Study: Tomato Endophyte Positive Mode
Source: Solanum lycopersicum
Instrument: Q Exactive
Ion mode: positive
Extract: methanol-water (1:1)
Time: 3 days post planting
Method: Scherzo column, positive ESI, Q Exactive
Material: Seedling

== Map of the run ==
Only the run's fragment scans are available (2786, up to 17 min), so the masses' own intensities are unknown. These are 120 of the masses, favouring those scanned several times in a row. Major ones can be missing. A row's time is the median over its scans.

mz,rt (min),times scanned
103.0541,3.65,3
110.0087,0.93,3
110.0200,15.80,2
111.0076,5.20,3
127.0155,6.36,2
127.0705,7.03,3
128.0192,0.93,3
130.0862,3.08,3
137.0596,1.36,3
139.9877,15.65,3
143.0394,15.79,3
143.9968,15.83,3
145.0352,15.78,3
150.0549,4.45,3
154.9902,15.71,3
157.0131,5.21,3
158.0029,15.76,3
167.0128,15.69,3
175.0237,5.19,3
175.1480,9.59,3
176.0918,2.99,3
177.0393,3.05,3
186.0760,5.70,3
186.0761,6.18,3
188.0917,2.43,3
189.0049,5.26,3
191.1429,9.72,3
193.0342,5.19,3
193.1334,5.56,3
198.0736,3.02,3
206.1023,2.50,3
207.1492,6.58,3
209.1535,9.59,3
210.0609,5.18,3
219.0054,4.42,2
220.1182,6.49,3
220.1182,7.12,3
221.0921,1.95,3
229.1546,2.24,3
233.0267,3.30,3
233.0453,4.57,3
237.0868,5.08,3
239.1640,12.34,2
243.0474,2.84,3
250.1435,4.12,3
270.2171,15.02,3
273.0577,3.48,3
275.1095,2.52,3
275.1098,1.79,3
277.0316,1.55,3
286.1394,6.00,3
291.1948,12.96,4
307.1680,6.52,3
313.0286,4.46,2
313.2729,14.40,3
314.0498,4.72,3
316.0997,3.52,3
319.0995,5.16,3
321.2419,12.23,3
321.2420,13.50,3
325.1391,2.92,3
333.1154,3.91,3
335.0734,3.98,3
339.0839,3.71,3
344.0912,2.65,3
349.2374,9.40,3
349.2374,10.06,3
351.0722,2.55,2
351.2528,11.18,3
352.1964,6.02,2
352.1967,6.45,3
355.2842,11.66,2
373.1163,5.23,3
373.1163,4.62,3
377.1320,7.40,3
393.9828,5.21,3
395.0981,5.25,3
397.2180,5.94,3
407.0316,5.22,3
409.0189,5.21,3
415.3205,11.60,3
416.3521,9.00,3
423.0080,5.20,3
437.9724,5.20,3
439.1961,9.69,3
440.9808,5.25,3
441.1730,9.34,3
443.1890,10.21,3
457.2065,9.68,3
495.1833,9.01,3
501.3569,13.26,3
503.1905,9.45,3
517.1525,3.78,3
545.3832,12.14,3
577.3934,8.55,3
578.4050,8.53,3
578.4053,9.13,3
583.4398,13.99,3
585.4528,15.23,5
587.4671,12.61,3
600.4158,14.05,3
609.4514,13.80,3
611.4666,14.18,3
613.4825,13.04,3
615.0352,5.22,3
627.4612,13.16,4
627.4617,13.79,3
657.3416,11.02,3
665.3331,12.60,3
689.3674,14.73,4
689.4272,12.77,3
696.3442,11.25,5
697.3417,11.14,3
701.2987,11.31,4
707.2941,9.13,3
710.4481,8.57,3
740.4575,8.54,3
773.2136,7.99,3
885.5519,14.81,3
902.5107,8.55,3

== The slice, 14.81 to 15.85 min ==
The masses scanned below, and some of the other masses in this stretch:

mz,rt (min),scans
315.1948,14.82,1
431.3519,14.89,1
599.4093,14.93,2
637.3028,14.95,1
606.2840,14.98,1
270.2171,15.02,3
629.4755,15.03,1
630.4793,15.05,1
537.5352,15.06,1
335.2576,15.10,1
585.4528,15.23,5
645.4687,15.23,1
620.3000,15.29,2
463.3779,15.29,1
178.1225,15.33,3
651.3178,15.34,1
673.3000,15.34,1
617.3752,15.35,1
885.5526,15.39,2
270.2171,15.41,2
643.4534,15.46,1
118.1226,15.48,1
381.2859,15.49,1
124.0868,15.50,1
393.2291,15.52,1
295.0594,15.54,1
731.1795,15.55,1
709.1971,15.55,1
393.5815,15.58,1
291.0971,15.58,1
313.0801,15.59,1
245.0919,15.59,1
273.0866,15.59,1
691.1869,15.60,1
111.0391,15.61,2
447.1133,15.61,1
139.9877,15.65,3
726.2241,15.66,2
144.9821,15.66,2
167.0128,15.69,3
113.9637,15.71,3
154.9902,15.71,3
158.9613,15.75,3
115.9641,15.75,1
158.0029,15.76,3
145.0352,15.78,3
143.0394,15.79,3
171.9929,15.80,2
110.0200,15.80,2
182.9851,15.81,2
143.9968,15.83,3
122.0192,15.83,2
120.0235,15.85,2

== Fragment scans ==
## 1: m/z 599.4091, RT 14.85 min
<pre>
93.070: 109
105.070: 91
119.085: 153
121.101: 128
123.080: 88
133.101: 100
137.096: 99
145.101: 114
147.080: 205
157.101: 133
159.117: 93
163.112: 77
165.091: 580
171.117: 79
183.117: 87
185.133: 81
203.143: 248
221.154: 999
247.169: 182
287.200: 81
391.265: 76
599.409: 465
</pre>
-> Ion formula probably C40H55O4+. Confidence 0.81.
Fragment ions:
  93.070 = C7H9+
  105.070 = C8H9+
  119.085 = C9H11+
  121.101 = C9H13+
  123.080 = C8H11O+
  133.101 = C10H13+
  137.096 = C9H13O+
  145.101 = C11H13+
  147.080 = C10H11O+
  157.101 = C12H13+
  159.117 = C12H15+
  163.112 = C11H15O+
  165.091 = C10H13O2+
  171.117 = C13H15+
  183.117 = C14H15+
  185.133 = C14H17+
  203.143 = C14H19O+
  221.154 = C14H21O2+
  247.169 = C16H23O2+
  287.200 = C19H27O2+
  391.265 = C27H35O2+
  599.409 = precursor

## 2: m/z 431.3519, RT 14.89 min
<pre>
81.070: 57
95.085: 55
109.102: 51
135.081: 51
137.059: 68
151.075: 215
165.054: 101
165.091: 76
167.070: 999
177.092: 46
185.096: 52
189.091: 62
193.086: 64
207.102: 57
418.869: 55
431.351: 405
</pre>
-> Ion formula probably C28H47O3+. A better scan would help confirm this. Confidence 0.79.
Fragment ions:
  81.070 = C6H9+
  95.085 = C7H11+
  109.102 = C8H13+
  135.081 = C9H11O+
  137.059 = C8H9O2+
  151.075 = C9H11O2+
  165.054 = C9H9O3+
  165.091 = C10H13O2+
  167.070 = C9H11O3+
  177.092 = C11H13O2+
  185.096 = C13H13O+
  189.091 = C12H13O2+
  193.086 = C11H13O3+
  207.102 = C12H15O3+
  431.351 = precursor

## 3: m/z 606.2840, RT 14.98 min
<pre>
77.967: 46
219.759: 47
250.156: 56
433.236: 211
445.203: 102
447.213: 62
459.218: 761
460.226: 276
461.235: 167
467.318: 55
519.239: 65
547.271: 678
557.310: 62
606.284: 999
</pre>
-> Mass differences fit C6H10O4 to 460.226. Ranked ion formulas (unconfirmed): C30H44N3O8S+, score 0.10.

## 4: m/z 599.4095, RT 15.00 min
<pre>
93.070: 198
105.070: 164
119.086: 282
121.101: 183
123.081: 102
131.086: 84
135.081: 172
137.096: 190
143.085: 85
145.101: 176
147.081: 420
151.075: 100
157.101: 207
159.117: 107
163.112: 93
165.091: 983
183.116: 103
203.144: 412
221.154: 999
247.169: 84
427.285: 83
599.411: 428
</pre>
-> Ion formula probably C40H55O4+. Confidence 0.81.
Fragment ions:
  93.070 = C7H9+
  105.070 = C8H9+
  119.086 = C9H11+
  121.101 = C9H13+
  123.081 = C8H11O+
  131.086 = C10H11+
  135.081 = C9H11O+
  137.096 = C9H13O+
  143.085 = C11H11+
  145.101 = C11H13+
  147.081 = C10H11O+
  151.075 = C9H11O2+
  157.101 = C12H13+
  159.117 = C12H15+
  163.112 = C11H15O+
  165.091 = C10H13O2+
  183.116 = C14H15+
  203.144 = C14H19O+
  221.154 = C14H21O2+
  247.169 = C16H23O2+
  427.285 = C27H39O4+
  599.411 = precursor

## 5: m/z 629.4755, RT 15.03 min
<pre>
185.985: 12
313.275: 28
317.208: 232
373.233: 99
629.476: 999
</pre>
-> Ion formula probably C37H66NaO6+.
Fragment ions:
  317.208 = C18H30NaO3+
  629.476 = precursor

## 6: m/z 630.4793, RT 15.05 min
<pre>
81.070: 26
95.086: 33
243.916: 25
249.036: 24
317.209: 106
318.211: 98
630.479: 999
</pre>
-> Ion formula probably C37H66NaO6+. The selected precursor is its M+1 isotope peak. Confidence 0.70.

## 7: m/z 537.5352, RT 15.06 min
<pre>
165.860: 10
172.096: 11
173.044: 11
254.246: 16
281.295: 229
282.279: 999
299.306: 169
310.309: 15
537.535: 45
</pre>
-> Likely N-[2-(hexadecanoylamino)ethyl]hexadecanamide, CCCCCCCCCCCCCCCC(=O)NCCNC(=O)CCCCCCCCCCCCCCC or a close isomer (C34H68N2O2, [M+H]+). Confidence 0.73. Class: Fatty Acyls.
Fragment ions:
  281.295 = C18H37N2+
  282.279 = C18H36NO+
  299.306 = C18H39N2O+
  537.535 = precursor

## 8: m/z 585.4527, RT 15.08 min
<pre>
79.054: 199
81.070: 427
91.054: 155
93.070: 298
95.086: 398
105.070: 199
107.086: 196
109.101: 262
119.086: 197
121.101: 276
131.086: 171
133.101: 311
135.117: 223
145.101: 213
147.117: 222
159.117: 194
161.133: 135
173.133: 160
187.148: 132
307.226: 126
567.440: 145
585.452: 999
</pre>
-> Ion formula probably C37H61O5+.
Fragment ions:
  79.054 = C6H7+
  81.070 = C6H9+
  91.054 = C7H7+
  93.070 = C7H9+
  95.086 = C7H11+
  105.070 = C8H9+
  107.086 = C8H11+
  109.101 = C8H13+
  119.086 = C9H11+
  121.101 = C9H13+
  131.086 = C10H11+
  133.101 = C10H13+
  135.117 = C10H15+
  145.101 = C11H13+
  147.117 = C11H15+
  159.117 = C12H15+
  161.133 = C12H17+
  173.133 = C13H17+
  187.148 = C14H19+
  307.226 = C19H31O3+
  567.440 = C37H59O4+
  585.452 = precursor

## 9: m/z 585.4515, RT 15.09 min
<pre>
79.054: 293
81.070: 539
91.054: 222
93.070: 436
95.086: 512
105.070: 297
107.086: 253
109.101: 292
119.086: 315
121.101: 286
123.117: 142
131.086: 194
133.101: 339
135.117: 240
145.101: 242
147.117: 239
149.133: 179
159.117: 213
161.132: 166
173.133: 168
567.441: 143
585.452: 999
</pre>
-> Ion formula probably C37H61O5+.
Fragment ions:
  79.054 = C6H7+
  81.070 = C6H9+
  91.054 = C7H7+
  93.070 = C7H9+
  95.086 = C7H11+
  105.070 = C8H9+
  107.086 = C8H11+
  109.101 = C8H13+
  119.086 = C9H11+
  121.101 = C9H13+
  123.117 = C9H15+
  131.086 = C10H11+
  133.101 = C10H13+
  135.117 = C10H15+
  145.101 = C11H13+
  147.117 = C11H15+
  149.133 = C11H17+
  159.117 = C12H15+
  161.132 = C12H17+
  173.133 = C13H17+
  567.441 = C37H59O4+
  585.452 = precursor

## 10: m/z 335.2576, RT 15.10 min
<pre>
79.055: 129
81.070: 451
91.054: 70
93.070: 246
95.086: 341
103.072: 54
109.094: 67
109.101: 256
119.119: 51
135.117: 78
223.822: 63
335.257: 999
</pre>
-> Ion formula probably C21H35O3+. The call may need more than this one scan. Confidence 0.60.
Fragment ions:
  79.055 = C6H7+
  81.070 = C6H9+
  91.054 = C7H7+
  93.070 = C7H9+
  95.086 = C7H11+
  109.101 = C8H13+
  135.117 = C10H15+
  335.257 = precursor

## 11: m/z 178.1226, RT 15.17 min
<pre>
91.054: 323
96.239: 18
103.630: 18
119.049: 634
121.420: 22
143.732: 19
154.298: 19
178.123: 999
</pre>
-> Composition C11H16NO+; not identified further. Confidence 1.00.
Ranked candidates for C11H16NO [M]+:
  trimethyl(phenacyl)azanium, C[N+](C)(C)CC(=O)c1ccccc1: 28%
  (2-formylphenyl)methyl-trimethylazanium, C[N+](C)(C)Cc1ccccc1C=O: 18%
  [(E)-2-(4-hydroxyphenyl)ethenyl]-trimethylazanium, C[N+](C)(C)C=Cc1ccc(O)cc1: 13%
  trimethyl-(4-methylbenzoyl)azanium, Cc1ccc(C(=O)[N+](C)(C)C)cc1: 5%
  other: 36%
Fragment ions:
  91.054 = C7H7+
  119.049 = C8H7O+
  178.123 = precursor

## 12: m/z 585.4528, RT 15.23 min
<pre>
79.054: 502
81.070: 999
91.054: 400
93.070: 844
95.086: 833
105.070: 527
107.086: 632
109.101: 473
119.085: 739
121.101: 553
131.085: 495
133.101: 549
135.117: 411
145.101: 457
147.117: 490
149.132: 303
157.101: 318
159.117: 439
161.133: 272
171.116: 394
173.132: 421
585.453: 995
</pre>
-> Ion formula probably C37H61O5+.
Fragment ions:
  79.054 = C6H7+
  81.070 = C6H9+
  91.054 = C7H7+
  93.070 = C7H9+
  95.086 = C7H11+
  105.070 = C8H9+
  107.086 = C8H11+
  109.101 = C8H13+
  119.085 = C9H11+
  121.101 = C9H13+
  131.085 = C10H11+
  133.101 = C10H13+
  135.117 = C10H15+
  145.101 = C11H13+
  147.117 = C11H15+
  149.132 = C11H17+
  157.101 = C12H13+
  159.117 = C12H15+
  161.133 = C12H17+
  171.116 = C13H15+
  173.132 = C13H17+
  585.453 = precursor

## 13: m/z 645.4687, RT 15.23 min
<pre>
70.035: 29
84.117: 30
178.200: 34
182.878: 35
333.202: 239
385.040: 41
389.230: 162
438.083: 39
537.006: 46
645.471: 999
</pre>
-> C37H66NaO7+; most likely C37H66O7 as [M+Na]+. No structure assigned. Confidence 0.70.
Ranked candidates for C37H66O7 [M+Na]+:
  Bullatacin, CCCCCCCCCCC(O)C1CCC(C2CCC(C(O)CCCCCCCCCCC(O)CC3=CC(C)OC3=O)O2)O1: 18%
  other: 82%
Fragment ions:
  333.202 = C18H30NaO4+
  389.230 = C21H34NaO5+
  645.471 = precursor

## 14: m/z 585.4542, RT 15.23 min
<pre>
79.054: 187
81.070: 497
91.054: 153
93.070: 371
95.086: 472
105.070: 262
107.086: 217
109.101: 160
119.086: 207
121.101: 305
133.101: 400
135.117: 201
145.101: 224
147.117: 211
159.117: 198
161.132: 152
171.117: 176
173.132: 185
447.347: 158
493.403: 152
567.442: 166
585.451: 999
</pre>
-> Ion formula probably C37H61O5+.
Fragment ions:
  79.054 = C6H7+
  81.070 = C6H9+
  91.054 = C7H7+
  93.070 = C7H9+
  95.086 = C7H11+
  105.070 = C8H9+
  107.086 = C8H11+
  109.101 = C8H13+
  119.086 = C9H11+
  121.101 = C9H13+
  133.101 = C10H13+
  135.117 = C10H15+
  145.101 = C11H13+
  147.117 = C11H15+
  159.117 = C12H15+
  161.132 = C12H17+
  171.117 = C13H15+
  173.132 = C13H17+
  447.347 = C28H47O4+
  493.403 = C34H53O2+
  567.442 = C37H59O4+
  585.451 = precursor

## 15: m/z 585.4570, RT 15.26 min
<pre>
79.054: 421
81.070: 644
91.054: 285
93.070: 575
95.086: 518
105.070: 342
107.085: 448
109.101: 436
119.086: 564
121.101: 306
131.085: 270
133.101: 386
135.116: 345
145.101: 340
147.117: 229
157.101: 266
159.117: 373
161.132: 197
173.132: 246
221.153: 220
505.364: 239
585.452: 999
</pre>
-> Fragments with one fitting formula: 173.132 C13H17+, 161.132 C12H17+, 159.117 C12H15+, 157.101 C12H13+, 147.117 C11H15+, 145.101 C11H13+, 135.116 C10H15+, 133.101 C10H13+, 131.085 C10H11+, 121.101 C9H13+, 119.086 C9H11+, 109.101 C8H13+, 107.085 C8H11+, 105.070 C8H9+, 95.086 C7H11+, 93.070 C7H9+, 91.054 C7H7+, 81.070 C6H9+, 79.054 C6H7+. Commonly read as 91.054 (benzyl or tropylium), though other structures fit.

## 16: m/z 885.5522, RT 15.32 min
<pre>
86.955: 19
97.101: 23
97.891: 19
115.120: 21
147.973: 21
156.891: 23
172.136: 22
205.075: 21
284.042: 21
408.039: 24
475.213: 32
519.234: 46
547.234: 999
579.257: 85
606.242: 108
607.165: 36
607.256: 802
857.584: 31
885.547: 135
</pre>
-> [M+H]+ of C55H72N4O6; a weak lead is Pheophytin-b, C=Cc1c(C)c2cc3nc(c4c5[nH]c(cc6nc(cc1[nH]2)C(C=O)=C6CC)c(C)c5C(=O)C4C(=O)OC)C(CCC(=O)OCC=C(C)CCCC(C)CCCC(C)CCCC(C)C)C3C or something close to it. Confidence 0.65. Class: Tetrapyrroles and derivatives.
Fragment ions:
  547.234 = C33H31N4O4+
  607.256 = C35H35N4O6+
  885.547 = precursor

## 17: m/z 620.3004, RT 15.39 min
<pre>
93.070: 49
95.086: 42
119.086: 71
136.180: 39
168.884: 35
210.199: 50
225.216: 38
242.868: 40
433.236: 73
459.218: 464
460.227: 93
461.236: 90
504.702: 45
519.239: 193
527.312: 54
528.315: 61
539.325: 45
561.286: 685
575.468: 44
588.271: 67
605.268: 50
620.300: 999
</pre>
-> Fragments with one fitting formula: 119.086 C9H11+, 95.086 C7H11+, 93.070 C7H9+.

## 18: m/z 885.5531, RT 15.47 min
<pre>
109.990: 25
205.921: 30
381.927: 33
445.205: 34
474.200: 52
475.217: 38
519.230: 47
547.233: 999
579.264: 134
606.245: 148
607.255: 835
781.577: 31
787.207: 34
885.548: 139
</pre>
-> [M+H]+ of C55H72N4O6; a weak lead is Pheophytin-b, C=Cc1c(C)c2cc3nc(c4c5[nH]c(cc6nc(cc1[nH]2)C(C=O)=C6CC)c(C)c5C(=O)C4C(=O)OC)C(CCC(=O)OCC=C(C)CCCC(C)CCCC(C)CCCC(C)C)C3C or something close to it. Confidence 0.65. Class: Tetrapyrroles and derivatives.
Fragment ions:
  547.233 = C33H31N4O4+
  607.255 = C35H35N4O6+
  885.548 = precursor

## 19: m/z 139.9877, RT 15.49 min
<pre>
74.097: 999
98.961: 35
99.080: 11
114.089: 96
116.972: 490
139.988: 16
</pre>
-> Reads as inorganic or metal-containing ion. A better scan would help confirm this. Confidence 0.78.

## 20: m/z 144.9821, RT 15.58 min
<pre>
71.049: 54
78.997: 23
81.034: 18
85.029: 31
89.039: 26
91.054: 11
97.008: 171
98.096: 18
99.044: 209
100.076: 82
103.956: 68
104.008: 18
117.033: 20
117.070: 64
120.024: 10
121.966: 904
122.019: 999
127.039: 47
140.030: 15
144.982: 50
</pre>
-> Reads as inorganic or metal-containing ion. A better scan would help confirm this. Confidence 0.78.

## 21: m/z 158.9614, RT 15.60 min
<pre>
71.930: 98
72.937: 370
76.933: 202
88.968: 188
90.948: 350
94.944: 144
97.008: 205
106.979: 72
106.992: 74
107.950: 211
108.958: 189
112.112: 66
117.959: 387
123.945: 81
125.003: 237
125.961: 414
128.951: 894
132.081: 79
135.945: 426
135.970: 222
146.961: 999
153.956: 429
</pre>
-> Reads as salt cluster ion. Confidence 0.80.

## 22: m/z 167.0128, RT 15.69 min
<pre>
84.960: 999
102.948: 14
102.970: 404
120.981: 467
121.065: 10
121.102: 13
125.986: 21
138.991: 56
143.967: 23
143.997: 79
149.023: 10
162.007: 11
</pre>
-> Reads as inorganic or metal-containing ion. Confidence 0.80.

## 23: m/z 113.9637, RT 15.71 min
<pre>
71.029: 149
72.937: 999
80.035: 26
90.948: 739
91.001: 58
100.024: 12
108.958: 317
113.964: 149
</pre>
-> Probably not a sample metabolite as such: iron adduct ion, FeC2H4NO+. Confidence 0.97.

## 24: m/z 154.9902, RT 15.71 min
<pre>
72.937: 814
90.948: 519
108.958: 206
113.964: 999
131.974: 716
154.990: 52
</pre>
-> Reads as inorganic or metal-containing ion. Confidence 0.80.

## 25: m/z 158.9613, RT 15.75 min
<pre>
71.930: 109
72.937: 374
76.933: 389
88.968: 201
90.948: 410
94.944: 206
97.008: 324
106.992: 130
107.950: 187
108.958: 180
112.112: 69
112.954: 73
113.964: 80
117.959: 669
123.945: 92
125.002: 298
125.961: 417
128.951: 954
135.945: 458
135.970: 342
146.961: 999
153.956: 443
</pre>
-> Reads as salt cluster ion. Confidence 0.80.

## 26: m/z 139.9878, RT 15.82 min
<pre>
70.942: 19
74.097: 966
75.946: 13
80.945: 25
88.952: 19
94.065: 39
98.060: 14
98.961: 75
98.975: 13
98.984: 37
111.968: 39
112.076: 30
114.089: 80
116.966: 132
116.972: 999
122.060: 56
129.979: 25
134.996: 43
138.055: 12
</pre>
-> Reads as inorganic or metal-containing ion. A better scan would help confirm this. Confidence 0.78.

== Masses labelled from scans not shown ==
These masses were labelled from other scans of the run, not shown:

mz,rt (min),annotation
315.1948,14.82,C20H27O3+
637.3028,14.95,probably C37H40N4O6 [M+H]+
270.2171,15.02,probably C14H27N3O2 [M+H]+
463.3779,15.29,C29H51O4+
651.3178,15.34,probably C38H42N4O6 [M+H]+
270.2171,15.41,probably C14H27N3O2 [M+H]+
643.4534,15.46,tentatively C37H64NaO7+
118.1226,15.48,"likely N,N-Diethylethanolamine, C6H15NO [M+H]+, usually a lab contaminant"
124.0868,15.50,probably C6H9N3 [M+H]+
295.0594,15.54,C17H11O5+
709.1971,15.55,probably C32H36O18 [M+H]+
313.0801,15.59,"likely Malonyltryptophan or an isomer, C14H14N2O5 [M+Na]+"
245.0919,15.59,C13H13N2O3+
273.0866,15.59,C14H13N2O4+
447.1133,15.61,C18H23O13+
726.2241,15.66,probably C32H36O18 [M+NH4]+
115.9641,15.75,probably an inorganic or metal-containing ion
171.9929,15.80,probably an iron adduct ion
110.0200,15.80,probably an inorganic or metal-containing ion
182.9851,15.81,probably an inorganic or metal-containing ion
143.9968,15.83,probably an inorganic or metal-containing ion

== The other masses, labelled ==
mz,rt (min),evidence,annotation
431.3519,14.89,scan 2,tentatively C28H47O3+
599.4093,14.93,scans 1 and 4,tentatively C40H55O4+
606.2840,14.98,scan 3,unknown
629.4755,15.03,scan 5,tentatively C37H66NaO6+
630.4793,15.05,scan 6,perhaps an isotope peak of C37H66NaO6+
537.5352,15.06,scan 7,"likely N-[2-(hexadecanoylamino)ethyl]hexadecanamide or an isomer, C34H68N2O2 [M+H]+, usually a lab contaminant"
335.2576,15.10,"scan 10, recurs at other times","tentatively C21H35O3+ (perhaps background, or a peak's tail)"
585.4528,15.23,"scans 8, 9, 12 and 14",tentatively C37H61O5+
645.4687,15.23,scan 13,probably C37H66O7 [M+Na]+
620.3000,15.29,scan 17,unknown
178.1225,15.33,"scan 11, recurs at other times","C11H16NO+ (perhaps background, or a peak's tail)"
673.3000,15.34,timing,probably [M+Na]+ of the molecule that gives 651.3178 (C38H42N4O6)
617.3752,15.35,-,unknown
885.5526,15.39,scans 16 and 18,"tentatively Pheophytin-b or an isomer, C55H72N4O6 [M+H]+"
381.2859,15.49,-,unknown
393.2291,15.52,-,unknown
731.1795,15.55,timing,probably [M+Na]+ of the molecule that gives 709.1971 (C32H36O18)
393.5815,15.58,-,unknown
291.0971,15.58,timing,probably [M+H]+ of the molecule that gives 313.0801 (likely Malonyltryptophan or an isomer)
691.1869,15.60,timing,probably [M+H-H2O]+ of the molecule that gives 709.1971 (C32H36O18)
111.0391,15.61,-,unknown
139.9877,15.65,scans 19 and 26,probably an inorganic or metal-containing ion
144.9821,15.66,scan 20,probably an inorganic or metal-containing ion
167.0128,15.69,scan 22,probably an inorganic or metal-containing ion
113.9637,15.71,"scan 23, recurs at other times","probably an iron adduct ion (perhaps background, or a peak's tail)"
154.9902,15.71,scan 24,probably an inorganic or metal-containing ion
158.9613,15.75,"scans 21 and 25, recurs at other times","probably a salt cluster ion (perhaps background, or a peak's tail)"
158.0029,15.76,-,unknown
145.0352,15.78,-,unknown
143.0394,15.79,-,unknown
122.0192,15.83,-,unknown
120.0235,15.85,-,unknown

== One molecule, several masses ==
- At 15.34 min, 2 masses probably come from one molecule, C38H42N4O6: 651.3178 [M+H]+ and 673.3000 [M+Na]+.
- At 15.55 min, 3 masses probably come from one molecule, C32H36O18: 709.1971 [M+H]+, 731.1795 [M+Na]+ and 691.1869 [M+H-H2O]+.
- At 15.59 min, 2 masses probably come from one molecule, likely Malonyltryptophan or an isomer (C14H14N2O5): 313.0801 [M+Na]+ and 291.0971 [M+H]+.